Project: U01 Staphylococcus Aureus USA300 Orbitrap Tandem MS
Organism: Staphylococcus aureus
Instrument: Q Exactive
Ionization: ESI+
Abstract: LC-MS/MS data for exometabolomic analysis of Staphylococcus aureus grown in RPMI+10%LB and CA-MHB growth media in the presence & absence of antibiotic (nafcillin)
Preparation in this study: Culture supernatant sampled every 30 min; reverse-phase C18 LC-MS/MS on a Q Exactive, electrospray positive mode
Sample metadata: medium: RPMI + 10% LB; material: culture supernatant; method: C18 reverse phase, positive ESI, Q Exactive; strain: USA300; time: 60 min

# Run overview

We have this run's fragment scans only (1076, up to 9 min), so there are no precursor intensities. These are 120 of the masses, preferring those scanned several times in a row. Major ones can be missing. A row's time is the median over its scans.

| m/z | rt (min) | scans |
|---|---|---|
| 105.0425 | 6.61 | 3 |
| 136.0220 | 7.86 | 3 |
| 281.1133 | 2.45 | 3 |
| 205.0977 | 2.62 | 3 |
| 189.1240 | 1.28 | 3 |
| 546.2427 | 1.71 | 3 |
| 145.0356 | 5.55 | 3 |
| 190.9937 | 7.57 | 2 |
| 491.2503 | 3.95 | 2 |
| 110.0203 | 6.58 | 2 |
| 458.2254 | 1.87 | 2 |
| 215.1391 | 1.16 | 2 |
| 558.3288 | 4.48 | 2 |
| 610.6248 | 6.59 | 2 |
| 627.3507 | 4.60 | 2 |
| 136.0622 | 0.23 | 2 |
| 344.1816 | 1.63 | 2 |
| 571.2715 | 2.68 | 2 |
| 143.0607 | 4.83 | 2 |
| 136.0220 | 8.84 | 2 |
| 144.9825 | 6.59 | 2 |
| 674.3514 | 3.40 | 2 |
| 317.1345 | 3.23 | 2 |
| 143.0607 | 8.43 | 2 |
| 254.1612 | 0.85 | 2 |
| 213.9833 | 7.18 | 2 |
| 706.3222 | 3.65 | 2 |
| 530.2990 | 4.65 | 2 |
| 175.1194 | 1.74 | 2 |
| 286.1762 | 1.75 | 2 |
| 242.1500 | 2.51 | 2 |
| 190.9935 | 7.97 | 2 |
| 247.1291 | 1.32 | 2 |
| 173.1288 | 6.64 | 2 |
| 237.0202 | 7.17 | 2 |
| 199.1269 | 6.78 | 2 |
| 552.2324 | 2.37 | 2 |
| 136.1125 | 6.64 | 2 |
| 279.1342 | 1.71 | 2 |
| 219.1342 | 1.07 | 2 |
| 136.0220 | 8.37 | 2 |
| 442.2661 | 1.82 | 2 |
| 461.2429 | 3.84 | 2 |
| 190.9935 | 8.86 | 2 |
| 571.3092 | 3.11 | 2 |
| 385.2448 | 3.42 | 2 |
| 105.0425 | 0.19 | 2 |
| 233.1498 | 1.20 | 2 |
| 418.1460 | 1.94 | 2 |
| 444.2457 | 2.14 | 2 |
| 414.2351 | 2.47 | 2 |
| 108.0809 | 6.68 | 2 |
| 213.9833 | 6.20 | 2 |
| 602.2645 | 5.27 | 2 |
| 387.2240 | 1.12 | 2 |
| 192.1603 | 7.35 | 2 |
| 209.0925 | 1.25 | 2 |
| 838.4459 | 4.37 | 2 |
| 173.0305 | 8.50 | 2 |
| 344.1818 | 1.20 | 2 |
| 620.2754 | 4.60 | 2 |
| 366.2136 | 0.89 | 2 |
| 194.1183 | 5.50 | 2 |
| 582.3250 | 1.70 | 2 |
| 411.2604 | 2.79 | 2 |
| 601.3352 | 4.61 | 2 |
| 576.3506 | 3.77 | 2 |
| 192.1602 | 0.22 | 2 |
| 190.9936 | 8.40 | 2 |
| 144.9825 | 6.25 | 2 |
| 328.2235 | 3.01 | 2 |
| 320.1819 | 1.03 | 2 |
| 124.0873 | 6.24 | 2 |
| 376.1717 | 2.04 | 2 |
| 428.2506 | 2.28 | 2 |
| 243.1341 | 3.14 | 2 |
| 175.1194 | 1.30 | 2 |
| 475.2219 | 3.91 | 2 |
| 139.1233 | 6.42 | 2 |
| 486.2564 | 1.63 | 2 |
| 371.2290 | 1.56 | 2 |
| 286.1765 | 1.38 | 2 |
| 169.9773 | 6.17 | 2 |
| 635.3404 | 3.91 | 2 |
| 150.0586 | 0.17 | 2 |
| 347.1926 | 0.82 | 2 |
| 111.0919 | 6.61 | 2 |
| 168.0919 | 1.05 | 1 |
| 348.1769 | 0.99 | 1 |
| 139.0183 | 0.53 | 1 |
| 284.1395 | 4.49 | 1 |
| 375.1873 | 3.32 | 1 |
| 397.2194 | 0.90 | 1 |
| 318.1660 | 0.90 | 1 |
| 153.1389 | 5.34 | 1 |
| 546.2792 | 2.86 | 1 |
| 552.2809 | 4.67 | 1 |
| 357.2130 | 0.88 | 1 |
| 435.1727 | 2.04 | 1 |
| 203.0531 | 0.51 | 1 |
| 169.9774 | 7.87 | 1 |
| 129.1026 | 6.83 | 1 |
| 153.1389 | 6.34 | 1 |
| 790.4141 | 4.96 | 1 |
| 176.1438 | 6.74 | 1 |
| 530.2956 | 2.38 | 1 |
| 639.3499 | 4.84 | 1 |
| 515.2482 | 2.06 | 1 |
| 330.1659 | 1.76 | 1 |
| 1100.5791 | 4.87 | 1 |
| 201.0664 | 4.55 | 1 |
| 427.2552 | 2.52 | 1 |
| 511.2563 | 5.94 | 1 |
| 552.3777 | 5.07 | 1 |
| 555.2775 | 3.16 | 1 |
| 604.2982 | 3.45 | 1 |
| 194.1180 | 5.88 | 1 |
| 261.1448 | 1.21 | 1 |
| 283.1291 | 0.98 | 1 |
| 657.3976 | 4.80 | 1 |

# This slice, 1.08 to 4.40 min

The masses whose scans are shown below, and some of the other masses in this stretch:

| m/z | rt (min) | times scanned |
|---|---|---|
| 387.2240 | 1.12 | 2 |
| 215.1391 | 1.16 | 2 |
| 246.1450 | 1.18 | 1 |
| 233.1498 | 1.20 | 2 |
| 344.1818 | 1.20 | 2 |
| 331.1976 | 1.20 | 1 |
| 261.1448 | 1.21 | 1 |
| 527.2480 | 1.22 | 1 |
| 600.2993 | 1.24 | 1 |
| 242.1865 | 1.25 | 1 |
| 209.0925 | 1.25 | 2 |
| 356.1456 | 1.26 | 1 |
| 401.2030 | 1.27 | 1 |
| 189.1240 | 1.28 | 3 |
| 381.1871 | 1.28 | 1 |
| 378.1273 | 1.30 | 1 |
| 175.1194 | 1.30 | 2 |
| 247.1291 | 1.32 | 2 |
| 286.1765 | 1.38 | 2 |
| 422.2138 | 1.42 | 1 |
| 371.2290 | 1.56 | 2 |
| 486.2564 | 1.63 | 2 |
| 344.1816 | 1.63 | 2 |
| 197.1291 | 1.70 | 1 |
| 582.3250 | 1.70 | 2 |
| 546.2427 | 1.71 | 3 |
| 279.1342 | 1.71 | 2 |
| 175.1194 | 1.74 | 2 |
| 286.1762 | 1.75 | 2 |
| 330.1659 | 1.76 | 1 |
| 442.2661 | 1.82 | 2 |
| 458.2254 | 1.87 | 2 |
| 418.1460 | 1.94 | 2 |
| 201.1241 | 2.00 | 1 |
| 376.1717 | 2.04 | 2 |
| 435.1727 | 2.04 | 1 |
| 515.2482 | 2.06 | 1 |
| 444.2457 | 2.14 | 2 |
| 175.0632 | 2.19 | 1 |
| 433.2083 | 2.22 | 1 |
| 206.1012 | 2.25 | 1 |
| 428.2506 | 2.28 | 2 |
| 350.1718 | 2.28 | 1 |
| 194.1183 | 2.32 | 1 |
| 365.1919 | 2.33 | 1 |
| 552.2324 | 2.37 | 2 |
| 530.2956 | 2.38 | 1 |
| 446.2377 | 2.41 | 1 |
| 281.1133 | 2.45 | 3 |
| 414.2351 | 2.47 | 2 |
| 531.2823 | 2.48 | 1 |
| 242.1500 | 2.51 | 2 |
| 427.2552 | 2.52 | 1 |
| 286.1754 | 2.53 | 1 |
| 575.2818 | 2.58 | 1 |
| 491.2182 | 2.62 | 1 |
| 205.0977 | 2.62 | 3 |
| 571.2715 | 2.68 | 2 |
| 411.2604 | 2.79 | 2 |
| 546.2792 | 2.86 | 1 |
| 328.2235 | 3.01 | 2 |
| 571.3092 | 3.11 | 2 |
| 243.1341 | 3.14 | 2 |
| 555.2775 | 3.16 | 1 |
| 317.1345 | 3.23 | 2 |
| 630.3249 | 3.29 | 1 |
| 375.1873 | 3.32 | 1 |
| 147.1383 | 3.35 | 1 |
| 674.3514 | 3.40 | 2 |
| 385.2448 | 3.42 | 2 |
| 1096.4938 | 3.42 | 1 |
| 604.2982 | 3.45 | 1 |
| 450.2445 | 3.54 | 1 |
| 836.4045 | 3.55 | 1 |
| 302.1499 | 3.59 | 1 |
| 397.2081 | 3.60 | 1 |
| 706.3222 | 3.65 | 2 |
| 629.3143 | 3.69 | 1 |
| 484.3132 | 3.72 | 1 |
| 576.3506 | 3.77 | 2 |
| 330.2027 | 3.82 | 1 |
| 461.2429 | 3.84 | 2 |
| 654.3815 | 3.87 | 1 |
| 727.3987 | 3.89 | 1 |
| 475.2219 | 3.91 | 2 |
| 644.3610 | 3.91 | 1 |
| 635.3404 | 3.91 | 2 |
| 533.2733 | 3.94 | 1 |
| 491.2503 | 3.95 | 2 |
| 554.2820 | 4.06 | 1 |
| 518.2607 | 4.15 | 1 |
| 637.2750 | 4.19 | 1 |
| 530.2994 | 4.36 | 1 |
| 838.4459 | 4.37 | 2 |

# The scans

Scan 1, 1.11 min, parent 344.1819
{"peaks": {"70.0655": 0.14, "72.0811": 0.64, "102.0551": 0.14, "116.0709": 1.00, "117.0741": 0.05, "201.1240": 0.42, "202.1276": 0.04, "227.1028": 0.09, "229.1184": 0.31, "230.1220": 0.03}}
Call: Likely formula C15H25N3O6 ([M+H]+, ion C15H26N3O6+). Likely class: Carboxylic acids and derivatives.
Peak assignments: 70.0655: C4H8N+; 72.0811: C4H10N+; 102.0551: C4H8NO2+; 116.0709: C5H10NO2+; 201.1240: C9H17N2O3+; 227.1028: C10H15N2O4+; 229.1184: C10H17N2O4+
Possible structures for C15H25N3O6 [M+H]+ (probability): 38% Val-Glu-Pro, CC(C)C(N)C(=O)NC(CCC(=O)O)C(=O)N1CCCC1C(=O)O; 11% Glu-Val-Pro, CC(C)C(NC(=O)C(N)CCC(=O)O)C(=O)N1CCCC1C(=O)O; 51% other

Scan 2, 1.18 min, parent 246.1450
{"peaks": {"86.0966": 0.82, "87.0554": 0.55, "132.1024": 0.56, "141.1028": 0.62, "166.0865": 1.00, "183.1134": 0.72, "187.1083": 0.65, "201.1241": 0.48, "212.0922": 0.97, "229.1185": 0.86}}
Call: Likely formula C10H19N3O4 ([M+H]+, ion C10H20N3O4+).
Peak assignments: 86.0966: C5H12N+; 87.0554: C3H7N2O+; 132.1024: C6H14NO2+; 141.1028: C7H13N2O+; 166.0865: C9H12NO2+; 183.1134: C9H15N2O2+ (loss of CH5NO2); 187.1083: C8H15N2O3+ (loss of C2H5NO); 201.1241: C9H17N2O3+ (loss of CH3NO); 229.1185: C10H17N2O4+ (loss of NH3)
Possible structures for C10H19N3O4 [M+H]+ (probability): 18% Asparaginyl-Isoleucine, CCC(C)C(NC(=O)C(N)CC(N)=O)C(=O)O; 4% Asn-Leu, CC(C)CC(NC(=O)C(N)CC(N)=O)C(=O)O; 78% other

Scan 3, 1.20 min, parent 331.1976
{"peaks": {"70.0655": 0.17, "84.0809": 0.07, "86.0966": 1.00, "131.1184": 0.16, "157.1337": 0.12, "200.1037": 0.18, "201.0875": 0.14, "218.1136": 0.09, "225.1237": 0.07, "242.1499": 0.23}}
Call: Tentatively Leu-Gln-Ala, CC(C)CC(N)C(=O)NC(CCC(N)=O)C(=O)NC(C)C(=O)O or a related isomer (C14H26N4O5, [M+H]+).
Peak assignments: 70.0655: C4H8N+; 84.0809: C5H10N+; 86.0966: C5H12N+; 131.1184: C6H15N2O+; 157.1337: C8H17N2O+; 200.1037: C8H14N3O3+; 201.0875: C8H13N2O4+; 218.1136: C8H16N3O4+; 225.1237: C11H17N2O3+; 242.1499: C11H20N3O3+ (loss of C3H7NO2)

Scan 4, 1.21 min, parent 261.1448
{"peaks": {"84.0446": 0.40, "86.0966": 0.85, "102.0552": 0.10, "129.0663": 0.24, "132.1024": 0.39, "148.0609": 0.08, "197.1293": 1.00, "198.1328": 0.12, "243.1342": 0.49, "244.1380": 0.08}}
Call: The ion is C11H21N2O5+.
Peak assignments: 84.0446: C4H6NO+; 86.0966: C5H12N+; 102.0552: C4H8NO2+; 129.0663: C5H9N2O2+; 132.1024: C6H14NO2+; 148.0609: C5H10NO4+; 197.1293: C10H17N2O2+ (loss of CH2O2 + H2O); 243.1342: C11H19N2O4+ (loss of H2O)

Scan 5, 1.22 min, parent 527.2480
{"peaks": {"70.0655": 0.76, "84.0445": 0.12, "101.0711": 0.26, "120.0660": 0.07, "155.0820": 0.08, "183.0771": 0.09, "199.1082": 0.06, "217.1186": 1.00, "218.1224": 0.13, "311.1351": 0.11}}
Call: Likely formula C22H34N6O9 ([M+H]+, ion C22H35N6O9+).
Peak assignments: 70.0655: C4H8N+; 84.0445: C4H6NO+; 101.0711: C4H9N2O+; 120.0660: C4H10NO3+; 155.0820: C7H11N2O2+; 183.0771: C8H11N2O3+; 199.1082: C9H15N2O3+; 217.1186: C9H17N2O4+
Possible structures for C22H34N6O9 [M+H]+ (probability): 15% CC(NC(=O)C1CCC(=O)N1)C(=O)NC(CCC(N)=O)C(=O)N1CCCC1C(=O)NC(C(=O)O)C(C)O (in silico); 85% other

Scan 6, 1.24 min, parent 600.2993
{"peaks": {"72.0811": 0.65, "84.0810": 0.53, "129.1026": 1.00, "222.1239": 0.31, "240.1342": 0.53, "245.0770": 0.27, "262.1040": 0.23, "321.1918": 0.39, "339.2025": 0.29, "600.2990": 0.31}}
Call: Likely formula C25H41N7O10 ([M+H]+, ion C25H42N7O10+).
Peak assignments: 72.0811: C4H10N+; 84.0810: C5H10N+; 129.1026: C6H13N2O+; 222.1239: C11H16N3O2+; 240.1342: C11H18N3O3+; 245.0770: C9H13N2O6+; 262.1040: C9H16N3O6+; 600.2990: C25H42N7O10+ precursor
Possible structures for C25H41N7O10 [M+H]+ (probability): 18% CC(C)C(NC(=O)C(CCCCN)NC(=O)C1CCC(=O)N1)C(=O)NC(CC(N)=O)C(=O)NC(CCC(=O)O)C(=O)O (in silico); 82% other

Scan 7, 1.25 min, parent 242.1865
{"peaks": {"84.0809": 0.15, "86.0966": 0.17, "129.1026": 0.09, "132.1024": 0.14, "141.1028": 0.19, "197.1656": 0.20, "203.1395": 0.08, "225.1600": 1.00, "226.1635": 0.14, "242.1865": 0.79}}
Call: Likely formula C12H23N3O2 ([M+H]+, ion C12H24N3O2+).
Peak assignments: 84.0809: C5H10N+; 86.0966: C5H12N+; 129.1026: C6H13N2O+; 132.1024: C6H14NO2+; 141.1028: C7H13N2O+; 197.1656: C11H21N2O+ (loss of CH3NO); 225.1600: C12H21N2O2+ (loss of NH3); 242.1865: C12H24N3O2+ precursor
Possible structures for C12H23N3O2 [M+H]+ (probability): 40% 3-(4-aminobutyl)-6-(2-methylpropyl)piperazine-2,5-dione, CC(C)CC1NC(=O)C(CCCCN)NC1=O; 10% 3-(4-aminobutyl)-6-[(2S)-butan-2-yl]piperazine-2,5-dione, CCC(C)C1NC(=O)C(CCCCN)NC1=O (in silico); 50% other

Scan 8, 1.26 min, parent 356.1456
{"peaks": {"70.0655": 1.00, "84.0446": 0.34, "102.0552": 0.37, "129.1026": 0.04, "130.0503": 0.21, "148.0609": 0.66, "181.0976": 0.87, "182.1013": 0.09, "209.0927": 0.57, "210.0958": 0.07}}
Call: Likely formula C15H21N3O7 ([M+H]+, ion C15H22N3O7+). Likely class: Polypeptides.
Peak assignments: 70.0655: C4H8N+; 84.0446: C4H6NO+; 102.0552: C4H8NO2+; 129.1026: C6H13N2O+; 130.0503: C5H8NO3+; 148.0609: C5H10NO4+; 181.0976: C9H13N2O2+; 209.0927: C10H13N2O3+
Possible structures (probability): 18% O=C(O)CCC(NC(=O)C1CCCN1C(=O)C1CCC(=O)N1)C(=O)O as [M+H]+ (in silico); 4% Glu-Pro-Glu, NC(CCC(=O)O)C(=O)N1CCCC1C(=O)NC(CCC(=O)O)C(=O)O as [M+H-H2O]+; 78% other

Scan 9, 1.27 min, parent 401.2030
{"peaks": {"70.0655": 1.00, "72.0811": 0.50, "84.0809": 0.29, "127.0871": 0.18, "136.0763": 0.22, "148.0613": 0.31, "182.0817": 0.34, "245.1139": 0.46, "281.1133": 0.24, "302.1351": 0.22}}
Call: Likely formula C17H28N4O7 ([M+H]+, ion C17H29N4O7+).
Peak assignments: 70.0655: C4H8N+; 72.0811: C4H10N+; 84.0809: C5H10N+; 127.0871: C6H11N2O+; 136.0763: C8H10NO+; 148.0613: C5H10NO4+; 182.0817: C9H12NO3+; 245.1139: C10H17N2O5+; 281.1133: C13H17N2O5+; 302.1351: C12H20N3O6+ (loss of C5H9NO)
Possible structures for C17H28N4O7 [M+H]+ (probability): 17% CC(C)C(N)C(=O)NCC(=O)N1CCCC1C(=O)NC(CCC(=O)O)C(=O)O (in silico); 83% other

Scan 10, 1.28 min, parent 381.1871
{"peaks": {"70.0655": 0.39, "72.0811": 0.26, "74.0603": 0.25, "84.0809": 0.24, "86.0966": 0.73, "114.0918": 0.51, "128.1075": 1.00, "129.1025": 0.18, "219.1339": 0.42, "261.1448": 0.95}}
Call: Likely formula C15H28N2O9 ([M+H]+, ion C15H29N2O9+).
Peak assignments: 70.0655: C4H8N+; 72.0811: C4H10N+; 74.0603: C3H8NO+; 84.0809: C5H10N+; 86.0966: C5H12N+; 114.0918: C6H12NO+; 128.1075: C7H14NO+; 129.1025: C6H13N2O+; 219.1339: C9H19N2O4+; 261.1448: C11H21N2O5+

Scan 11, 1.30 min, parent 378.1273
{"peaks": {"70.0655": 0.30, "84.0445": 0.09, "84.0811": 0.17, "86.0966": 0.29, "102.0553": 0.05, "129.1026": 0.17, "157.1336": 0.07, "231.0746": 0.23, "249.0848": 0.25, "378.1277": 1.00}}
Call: Appears at about the same time as scan 8, and together they fit one molecule, C15H21N3O7, as [M+H]+ there and [M+Na]+ here. The ion is then C15H21N3NaO7+.
Peak assignments: 70.0655: C4H8N+; 84.0445: C4H6NO+; 84.0811: C5H10N+; 86.0966: C5H12N+; 102.0553: C4H8NO2+; 129.1026: C6H13N2O+; 157.1336: C8H17N2O+; 231.0746: C10H12N2NaO3+; 249.0848: C10H14N2NaO4+; 378.1277: C15H21N3NaO7+ precursor

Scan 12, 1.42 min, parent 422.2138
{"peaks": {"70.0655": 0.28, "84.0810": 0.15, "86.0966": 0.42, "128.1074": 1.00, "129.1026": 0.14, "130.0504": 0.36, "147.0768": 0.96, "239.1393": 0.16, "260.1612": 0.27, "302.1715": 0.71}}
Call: Likely formula C17H31N3O9 ([M+H]+, ion C17H32N3O9+). Likely class: Carboxylic acids and derivatives.
Peak assignments: 70.0655: C4H8N+; 84.0810: C5H10N+; 86.0966: C5H12N+; 128.1074: C7H14NO+; 129.1026: C6H13N2O+; 130.0504: C5H8NO3+; 147.0768: C5H11N2O3+; 239.1393: C12H19N2O3+; 260.1612: C11H22N3O4+; 302.1715: C13H24N3O5+
Possible structures for C17H31N3O9 [M+H]+ (probability): 12% CC(C)CC(NC1OC(CO)C(O)C(O)C1O)C(=O)NC(CCC(N)=O)C(=O)O (in silico); 88% other

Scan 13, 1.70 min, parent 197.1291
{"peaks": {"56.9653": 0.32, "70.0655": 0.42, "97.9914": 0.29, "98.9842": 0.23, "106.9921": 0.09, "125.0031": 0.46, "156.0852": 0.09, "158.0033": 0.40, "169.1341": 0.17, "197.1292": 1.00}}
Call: Tentative composition C10H17N2O2+. Possibly formed in the source. Some main peaks are unassigned, so the spectrum may be mixed.

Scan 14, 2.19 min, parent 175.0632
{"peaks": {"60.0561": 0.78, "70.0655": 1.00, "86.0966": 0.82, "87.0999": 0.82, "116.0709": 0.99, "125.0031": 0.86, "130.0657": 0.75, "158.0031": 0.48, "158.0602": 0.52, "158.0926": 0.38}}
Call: Fragments with one fitting formula: 130.0657 C9H8N+, 86.0966 C5H12N+, 70.0655 C4H8N+.

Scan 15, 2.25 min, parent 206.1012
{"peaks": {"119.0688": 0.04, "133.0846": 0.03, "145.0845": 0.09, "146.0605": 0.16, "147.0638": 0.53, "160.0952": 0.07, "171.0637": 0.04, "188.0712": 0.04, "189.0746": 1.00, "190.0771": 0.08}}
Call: Tentative composition C11H13N2O2+. What was isolated is the M+1 isotope of that ion.

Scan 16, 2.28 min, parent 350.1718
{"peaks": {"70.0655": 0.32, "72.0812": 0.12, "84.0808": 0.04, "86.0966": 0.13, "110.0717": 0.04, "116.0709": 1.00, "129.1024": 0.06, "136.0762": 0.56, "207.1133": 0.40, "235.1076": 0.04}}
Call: Likely Ala-Tyr-Pro, CC(N)C(=O)NC(Cc1ccc(O)cc1)C(=O)N1CCCC1C(=O)O or a close isomer (C17H23N3O5, [M+H]+). Likely class: Carboxylic acids and derivatives.
Peak assignments: 70.0655: C4H8N+; 72.0812: C4H10N+; 84.0808: C5H10N+; 86.0966: C5H12N+; 110.0717: C5H8N3+; 116.0709: C5H10NO2+; 129.1024: C6H13N2O+; 136.0762: C8H10NO+; 207.1133: C11H15N2O2+

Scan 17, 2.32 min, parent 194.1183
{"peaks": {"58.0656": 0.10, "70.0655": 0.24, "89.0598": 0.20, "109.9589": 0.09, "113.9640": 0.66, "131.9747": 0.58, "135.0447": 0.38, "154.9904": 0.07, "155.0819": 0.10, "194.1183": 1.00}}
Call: Tentative composition C11H16NO2+.

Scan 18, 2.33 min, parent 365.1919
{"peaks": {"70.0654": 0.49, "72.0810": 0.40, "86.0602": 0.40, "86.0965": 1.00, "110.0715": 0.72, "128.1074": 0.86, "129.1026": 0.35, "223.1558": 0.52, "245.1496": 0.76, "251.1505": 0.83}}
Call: Fragments with one fitting formula: 129.1026 C6H13N2O+, 128.1074 C7H14NO+, 110.0715 C5H8N3+, 86.0965 C5H12N+, 86.0602 C4H8NO+, 72.0810 C4H10N+, 70.0654 C4H8N+.

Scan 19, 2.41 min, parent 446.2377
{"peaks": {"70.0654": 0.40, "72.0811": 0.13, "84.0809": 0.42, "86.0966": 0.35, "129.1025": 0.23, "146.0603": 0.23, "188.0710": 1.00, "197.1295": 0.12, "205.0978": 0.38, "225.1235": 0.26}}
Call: Fragments with one fitting formula: 129.1025 C6H13N2O+, 86.0966 C5H12N+, 84.0809 C5H10N+, 72.0811 C4H10N+, 70.0654 C4H8N+.

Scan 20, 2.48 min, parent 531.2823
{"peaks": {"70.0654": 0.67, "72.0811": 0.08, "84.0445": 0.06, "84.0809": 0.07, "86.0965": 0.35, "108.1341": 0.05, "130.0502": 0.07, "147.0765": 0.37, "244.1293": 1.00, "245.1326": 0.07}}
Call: Fragments with one fitting formula: 147.0765 C5H11N2O3+, 130.0502 C5H8NO3+, 86.0965 C5H12N+, 84.0809 C5H10N+, 84.0445 C4H6NO+, 72.0811 C4H10N+, 70.0654 C4H8N+.

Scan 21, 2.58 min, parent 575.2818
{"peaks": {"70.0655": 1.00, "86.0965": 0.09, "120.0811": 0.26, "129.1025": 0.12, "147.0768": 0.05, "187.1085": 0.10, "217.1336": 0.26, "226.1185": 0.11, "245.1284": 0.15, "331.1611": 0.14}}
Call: Tentatively NC(=O)CCC(NC(=O)C1CCCN1C(=O)C1CCCN1C(=O)C(N)Cc1ccccc1)C(=O)NC(CO)C(=O)O or a related isomer (C27H38N6O8, [M+H]+).
Peak assignments: 70.0655: C4H8N+; 86.0965: C5H12N+; 120.0811: C8H10N+; 129.1025: C6H13N2O+; 147.0768: C5H11N2O3+; 187.1085: C8H15N2O3+; 217.1336: C13H17N2O+; 226.1185: C10H16N3O3+; 245.1284: C14H17N2O2+; 331.1611: C13H23N4O6+
Possible structures for C27H38N6O8 [M+H]+ (probability): 42% NC(=O)CCC(NC(=O)C1CCCN1C(=O)C1CCCN1C(=O)C(N)Cc1ccccc1)C(=O)NC(CO)C(=O)O; 58% other

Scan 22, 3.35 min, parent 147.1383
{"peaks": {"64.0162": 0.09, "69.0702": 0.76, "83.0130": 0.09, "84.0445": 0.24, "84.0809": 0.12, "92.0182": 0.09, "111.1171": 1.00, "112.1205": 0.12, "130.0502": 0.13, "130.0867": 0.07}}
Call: Losses from the precursor: 2 H2O to 111.1171.

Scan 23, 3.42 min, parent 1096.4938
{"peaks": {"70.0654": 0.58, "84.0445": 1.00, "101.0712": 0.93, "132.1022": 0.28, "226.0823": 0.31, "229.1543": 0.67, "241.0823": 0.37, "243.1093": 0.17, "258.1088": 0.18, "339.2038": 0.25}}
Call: Fragments with one fitting formula: 132.1022 C6H14NO2+, 101.0712 C4H9N2O+, 84.0445 C4H6NO+, 70.0654 C4H8N+.

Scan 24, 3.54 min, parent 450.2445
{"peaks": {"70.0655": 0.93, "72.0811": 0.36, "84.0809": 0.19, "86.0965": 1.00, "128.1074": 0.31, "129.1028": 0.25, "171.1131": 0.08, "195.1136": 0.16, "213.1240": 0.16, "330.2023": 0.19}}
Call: Fragments with one fitting formula: 171.1131 C8H15N2O2+, 129.1028 C6H13N2O+, 128.1074 C7H14NO+, 86.0965 C5H12N+, 84.0809 C5H10N+, 72.0811 C4H10N+, 70.0655 C4H8N+. Tentative formulas, best first: C19H36N3O9+, score 0.19.

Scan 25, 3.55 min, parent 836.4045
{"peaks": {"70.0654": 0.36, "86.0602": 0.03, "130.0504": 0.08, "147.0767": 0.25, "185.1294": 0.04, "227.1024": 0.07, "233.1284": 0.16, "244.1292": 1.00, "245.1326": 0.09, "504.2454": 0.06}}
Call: Fragments with one fitting formula: 147.0767 C5H11N2O3+, 130.0504 C5H8NO3+, 70.0654 C4H8N+.

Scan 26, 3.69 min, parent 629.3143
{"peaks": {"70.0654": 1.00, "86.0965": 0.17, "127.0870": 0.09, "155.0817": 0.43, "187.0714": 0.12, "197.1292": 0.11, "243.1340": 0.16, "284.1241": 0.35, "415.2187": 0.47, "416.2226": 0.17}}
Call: Likely formula C27H44N6O11 ([M+H]+, ion C27H45N6O11+).
Peak assignments: 70.0654: C4H8N+; 86.0965: C5H12N+; 127.0870: C6H11N2O+; 155.0817: C7H11N2O2+; 187.0714: C7H11N2O4+; 197.1292: C10H17N2O2+; 243.1340: C11H19N2O4+; 284.1241: C12H18N3O5+

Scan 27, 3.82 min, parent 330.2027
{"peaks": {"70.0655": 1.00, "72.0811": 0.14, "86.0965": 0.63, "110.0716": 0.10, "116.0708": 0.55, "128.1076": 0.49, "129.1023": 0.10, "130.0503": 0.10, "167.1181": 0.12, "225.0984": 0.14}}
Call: Likely formula C15H27N3O5 ([M+H]+, ion C15H28N3O5+).
Peak assignments: 70.0655: C4H8N+; 72.0811: C4H10N+; 86.0965: C5H12N+; 110.0716: C5H8N3+; 116.0708: C5H10NO2+; 128.1076: C7H14NO+; 129.1023: C6H13N2O+; 130.0503: C5H8NO3+; 167.1181: C9H15N2O+
Possible structures for C15H27N3O5 [M+H]+ (probability): 16% Leu-Thr-Pro, CC(C)CC(N)C(=O)NC(C(=O)N1CCCC1C(=O)O)C(C)O; 9% Ile-Thr-Pro, CCC(C)C(N)C(=O)NC(C(=O)N1CCCC1C(=O)O)C(C)O; 6% Thr-Ile-Pro, CCC(C)C(NC(=O)C(N)C(C)O)C(=O)N1CCCC1C(=O)O; 4% Thr-Leu-Pro, CC(C)CC(NC(=O)C(N)C(C)O)C(=O)N1CCCC1C(=O)O; 65% other

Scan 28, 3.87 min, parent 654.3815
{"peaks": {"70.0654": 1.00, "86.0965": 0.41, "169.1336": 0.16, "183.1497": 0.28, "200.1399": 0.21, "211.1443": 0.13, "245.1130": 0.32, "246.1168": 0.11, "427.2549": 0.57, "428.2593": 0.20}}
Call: Likely formula C30H51N7O9 ([M+H]+, ion C30H52N7O9+).
Peak assignments: 70.0654: C4H8N+; 86.0965: C5H12N+; 169.1336: C9H17N2O+; 183.1497: C10H19N2O+; 200.1399: C9H18N3O2+; 211.1443: C11H19N2O2+; 245.1130: C10H17N2O5+
Possible structures for C30H51N7O9 [M+H]+ (probability): 52% CCC(C)C(NC(=O)C(N)CC(N)=O)C(=O)N1CCCC1C(=O)N1CCCC1C(=O)NC(CC(C)C)C(=O)NC(C(=O)O)C(C)O; 6% CC(C)CC(NC(=O)C1CCCN1C(=O)C1CCCN1C(=O)C(CC(C)C)NC(=O)C(N)CC(N)=O)C(=O)NC(C(=O)O)C(C)O; 3% CCC(C)C(NC(=O)C1CCCN1C(=O)C1CCCN1C(=O)C(NC(=O)C(N)CC(N)=O)C(C)CC)C(=O)NC(C(=O)O)C(C)O (in silico); 39% other

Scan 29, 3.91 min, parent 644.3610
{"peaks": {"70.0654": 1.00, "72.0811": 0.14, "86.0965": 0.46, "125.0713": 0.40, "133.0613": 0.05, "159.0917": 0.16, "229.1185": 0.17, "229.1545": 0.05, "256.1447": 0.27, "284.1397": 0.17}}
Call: Fragments with one fitting formula: 159.0917 C10H11N2+, 125.0713 C6H9N2O+, 86.0965 C5H12N+, 72.0811 C4H10N+, 70.0654 C4H8N+.

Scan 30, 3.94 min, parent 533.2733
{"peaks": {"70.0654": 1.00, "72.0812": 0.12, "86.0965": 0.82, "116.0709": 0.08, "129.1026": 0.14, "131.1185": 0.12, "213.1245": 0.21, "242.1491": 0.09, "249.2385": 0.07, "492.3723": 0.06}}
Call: Fragments with one fitting formula: 131.1185 C6H15N2O+, 129.1026 C6H13N2O+, 116.0709 C5H10NO2+, 86.0965 C5H12N+, 72.0812 C4H10N+, 70.0654 C4H8N+.

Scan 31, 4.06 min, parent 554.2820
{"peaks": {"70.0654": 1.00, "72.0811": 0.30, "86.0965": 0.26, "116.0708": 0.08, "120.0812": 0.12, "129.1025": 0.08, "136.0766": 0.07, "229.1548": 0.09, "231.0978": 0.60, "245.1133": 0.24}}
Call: Fragments with one fitting formula: 129.1025 C6H13N2O+, 120.0812 C8H10N+, 116.0708 C5H10NO2+, 86.0965 C5H12N+, 72.0811 C4H10N+, 70.0654 C4H8N+. Tentative formulas, best first: C25H40N5O9+, score 0.12.

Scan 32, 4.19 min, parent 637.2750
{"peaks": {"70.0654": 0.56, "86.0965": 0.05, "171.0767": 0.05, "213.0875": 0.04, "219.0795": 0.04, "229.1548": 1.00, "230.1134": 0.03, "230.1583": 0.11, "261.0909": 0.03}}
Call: Fragments with one fitting formula: 171.0767 C7H11N2O3+, 86.0965 C5H12N+, 70.0654 C4H8N+.

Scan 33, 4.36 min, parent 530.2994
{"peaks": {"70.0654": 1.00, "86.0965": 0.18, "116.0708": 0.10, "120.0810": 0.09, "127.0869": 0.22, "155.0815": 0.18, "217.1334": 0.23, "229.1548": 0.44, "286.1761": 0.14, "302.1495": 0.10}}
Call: Tentatively CCC(C)C(NC(=O)C1CCCN1C(=O)CNC(=O)C1CCCN1C(=O)C(N)Cc1ccccc1)C(=O)O or a related isomer (C27H39N5O6, [M+H]+).
Peak assignments: 70.0654: C4H8N+; 86.0965: C5H12N+; 116.0708: C5H10NO2+; 120.0810: C8H10N+; 127.0869: C6H11N2O+; 155.0815: C7H11N2O2+; 217.1334: C13H17N2O+; 229.1548: C11H21N2O3+; 286.1761: C13H24N3O4+
Possible structures for C27H39N5O6 [M+H]+ (probability): 40% CCC(C)C(NC(=O)C1CCCN1C(=O)CNC(=O)C1CCCN1C(=O)C(N)Cc1ccccc1)C(=O)O; 4% CC(C)CC(NC(=O)C1CCCN1C(=O)CNC(=O)C1CCCN1C(=O)C(N)Cc1ccccc1)C(=O)O (in silico); 56% other

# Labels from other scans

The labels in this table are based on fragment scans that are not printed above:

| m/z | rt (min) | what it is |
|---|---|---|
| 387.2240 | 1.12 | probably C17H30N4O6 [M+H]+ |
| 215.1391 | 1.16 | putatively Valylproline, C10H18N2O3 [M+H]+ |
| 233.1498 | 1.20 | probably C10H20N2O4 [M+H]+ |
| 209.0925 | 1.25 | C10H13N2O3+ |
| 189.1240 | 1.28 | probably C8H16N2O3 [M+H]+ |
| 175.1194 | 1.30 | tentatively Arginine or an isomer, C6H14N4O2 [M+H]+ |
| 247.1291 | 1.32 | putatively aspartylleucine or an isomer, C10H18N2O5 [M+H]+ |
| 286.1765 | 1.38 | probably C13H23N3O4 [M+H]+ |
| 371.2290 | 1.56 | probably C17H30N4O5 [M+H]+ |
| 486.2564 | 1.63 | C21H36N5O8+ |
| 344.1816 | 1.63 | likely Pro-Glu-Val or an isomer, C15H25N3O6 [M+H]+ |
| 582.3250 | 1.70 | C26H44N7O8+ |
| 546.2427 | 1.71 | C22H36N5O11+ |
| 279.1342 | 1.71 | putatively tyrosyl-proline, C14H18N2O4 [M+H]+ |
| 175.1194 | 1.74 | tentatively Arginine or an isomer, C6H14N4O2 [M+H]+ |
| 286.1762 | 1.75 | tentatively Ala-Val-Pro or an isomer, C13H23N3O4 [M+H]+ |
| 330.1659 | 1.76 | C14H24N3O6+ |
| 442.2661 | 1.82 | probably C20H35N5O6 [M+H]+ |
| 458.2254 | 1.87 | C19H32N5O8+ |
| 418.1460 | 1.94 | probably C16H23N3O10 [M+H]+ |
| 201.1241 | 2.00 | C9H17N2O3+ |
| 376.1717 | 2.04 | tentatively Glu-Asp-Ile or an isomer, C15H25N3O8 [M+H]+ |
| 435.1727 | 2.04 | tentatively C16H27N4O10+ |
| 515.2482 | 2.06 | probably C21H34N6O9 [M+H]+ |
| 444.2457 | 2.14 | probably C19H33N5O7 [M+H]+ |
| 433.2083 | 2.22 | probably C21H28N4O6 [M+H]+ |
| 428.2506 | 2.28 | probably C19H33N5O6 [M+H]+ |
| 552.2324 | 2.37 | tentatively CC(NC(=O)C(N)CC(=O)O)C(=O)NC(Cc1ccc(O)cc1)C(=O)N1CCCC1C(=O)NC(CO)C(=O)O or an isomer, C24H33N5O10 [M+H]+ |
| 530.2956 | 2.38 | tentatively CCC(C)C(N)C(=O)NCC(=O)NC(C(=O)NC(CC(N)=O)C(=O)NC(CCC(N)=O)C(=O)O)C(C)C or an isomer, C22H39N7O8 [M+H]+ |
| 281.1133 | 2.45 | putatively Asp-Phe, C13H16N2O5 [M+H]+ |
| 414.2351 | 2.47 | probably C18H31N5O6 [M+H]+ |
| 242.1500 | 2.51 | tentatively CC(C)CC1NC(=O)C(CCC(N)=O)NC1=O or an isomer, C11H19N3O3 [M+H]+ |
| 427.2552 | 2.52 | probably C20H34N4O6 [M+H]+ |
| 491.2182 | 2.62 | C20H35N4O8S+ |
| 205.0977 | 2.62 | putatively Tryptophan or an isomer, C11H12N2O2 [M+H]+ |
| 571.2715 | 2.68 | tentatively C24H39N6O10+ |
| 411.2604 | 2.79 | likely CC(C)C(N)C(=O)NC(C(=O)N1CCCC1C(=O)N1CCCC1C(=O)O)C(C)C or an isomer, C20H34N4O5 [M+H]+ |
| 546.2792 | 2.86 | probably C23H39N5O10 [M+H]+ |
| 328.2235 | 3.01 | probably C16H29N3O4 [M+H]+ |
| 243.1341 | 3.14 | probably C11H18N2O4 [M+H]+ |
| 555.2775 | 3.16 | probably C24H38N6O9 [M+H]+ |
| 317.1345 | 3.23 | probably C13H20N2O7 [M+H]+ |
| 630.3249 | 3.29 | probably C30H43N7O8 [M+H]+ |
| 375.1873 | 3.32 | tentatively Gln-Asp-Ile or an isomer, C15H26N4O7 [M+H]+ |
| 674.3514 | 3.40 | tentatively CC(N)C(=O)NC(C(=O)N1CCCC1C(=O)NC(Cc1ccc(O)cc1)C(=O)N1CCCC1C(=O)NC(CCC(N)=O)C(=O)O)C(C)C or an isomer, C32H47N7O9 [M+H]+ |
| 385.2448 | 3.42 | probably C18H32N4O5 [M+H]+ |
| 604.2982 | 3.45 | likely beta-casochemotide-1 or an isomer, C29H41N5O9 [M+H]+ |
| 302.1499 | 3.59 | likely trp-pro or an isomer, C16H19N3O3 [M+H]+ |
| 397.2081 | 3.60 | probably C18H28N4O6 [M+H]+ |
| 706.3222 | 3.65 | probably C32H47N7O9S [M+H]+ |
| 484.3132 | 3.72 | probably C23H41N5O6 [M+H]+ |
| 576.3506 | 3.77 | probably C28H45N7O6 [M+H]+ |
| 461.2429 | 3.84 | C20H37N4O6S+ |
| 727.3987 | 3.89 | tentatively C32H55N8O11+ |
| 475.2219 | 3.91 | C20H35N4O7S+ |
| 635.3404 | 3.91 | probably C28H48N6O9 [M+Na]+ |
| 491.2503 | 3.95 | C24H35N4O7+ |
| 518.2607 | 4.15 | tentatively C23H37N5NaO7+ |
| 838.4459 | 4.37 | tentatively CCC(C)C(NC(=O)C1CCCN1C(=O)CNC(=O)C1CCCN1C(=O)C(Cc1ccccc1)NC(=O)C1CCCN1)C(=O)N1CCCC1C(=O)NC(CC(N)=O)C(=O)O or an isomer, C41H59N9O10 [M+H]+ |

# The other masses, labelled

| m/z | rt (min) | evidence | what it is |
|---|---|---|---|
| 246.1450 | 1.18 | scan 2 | probably C10H19N3O4 [M+H]+ |
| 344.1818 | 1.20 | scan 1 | probably C15H25N3O6 [M+H]+ |
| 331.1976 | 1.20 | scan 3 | tentatively Leu-Gln-Ala or an isomer, C14H26N4O5 [M+H]+ |
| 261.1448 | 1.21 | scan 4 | C11H21N2O5+ |
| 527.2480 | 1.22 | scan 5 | probably C22H34N6O9 [M+H]+ |
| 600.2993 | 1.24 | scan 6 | probably C25H41N7O10 [M+H]+ |
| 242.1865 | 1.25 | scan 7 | probably C12H23N3O2 [M+H]+ |
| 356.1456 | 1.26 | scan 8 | probably C15H21N3O7 [M+H]+ |
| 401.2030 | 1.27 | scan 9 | probably C17H28N4O7 [M+H]+ |
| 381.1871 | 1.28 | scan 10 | probably C15H28N2O9 [M+H]+ |
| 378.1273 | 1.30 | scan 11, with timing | probably [M+Na]+ of the molecule that gives 356.1456 (C15H21N3O7) |
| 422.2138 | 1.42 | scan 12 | probably C17H31N3O9 [M+H]+ |
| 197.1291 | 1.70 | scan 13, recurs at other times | tentatively C10H17N2O2+ (the spectrum may be mixed) (perhaps background, or a peak's tail) |
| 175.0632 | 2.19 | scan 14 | unknown |
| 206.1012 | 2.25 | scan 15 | perhaps an isotope peak of C11H13N2O2+ |
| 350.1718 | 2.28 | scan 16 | likely Ala-Tyr-Pro or an isomer, C17H23N3O5 [M+H]+ |
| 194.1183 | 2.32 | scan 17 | tentatively C11H16NO2+ |
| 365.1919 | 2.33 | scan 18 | unknown |
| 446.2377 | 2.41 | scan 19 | unknown |
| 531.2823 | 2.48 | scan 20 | unknown |
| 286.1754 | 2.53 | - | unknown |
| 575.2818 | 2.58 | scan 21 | tentatively NC(=O)CCC(NC(=O)C1CCCN1C(=O)C1CCCN1C(=O)C(N)Cc1ccccc1)C(=O)NC(CO)C(=O)O or an isomer, C27H38N6O8 [M+H]+ |
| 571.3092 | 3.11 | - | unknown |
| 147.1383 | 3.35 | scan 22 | unknown |
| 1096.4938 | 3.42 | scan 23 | unknown |
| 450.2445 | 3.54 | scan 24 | unknown |
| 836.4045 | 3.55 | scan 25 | unknown |
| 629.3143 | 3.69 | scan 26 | probably C27H44N6O11 [M+H]+ |
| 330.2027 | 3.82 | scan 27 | probably C15H27N3O5 [M+H]+ |
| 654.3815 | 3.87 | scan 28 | probably C30H51N7O9 [M+H]+ |
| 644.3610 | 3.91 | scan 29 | unknown |
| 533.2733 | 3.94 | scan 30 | unknown |
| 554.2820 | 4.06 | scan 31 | unknown |
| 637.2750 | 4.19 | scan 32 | unknown |
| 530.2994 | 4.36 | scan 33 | tentatively CCC(C)C(NC(=O)C1CCCN1C(=O)CNC(=O)C1CCCN1C(=O)C(N)Cc1ccccc1)C(=O)O or an isomer, C27H39N5O6 [M+H]+ |

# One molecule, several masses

- At 1.26 min, 2 masses probably come from one molecule, C15H21N3O7: 356.1456 [M+H]+ and 378.1273 [M+Na]+.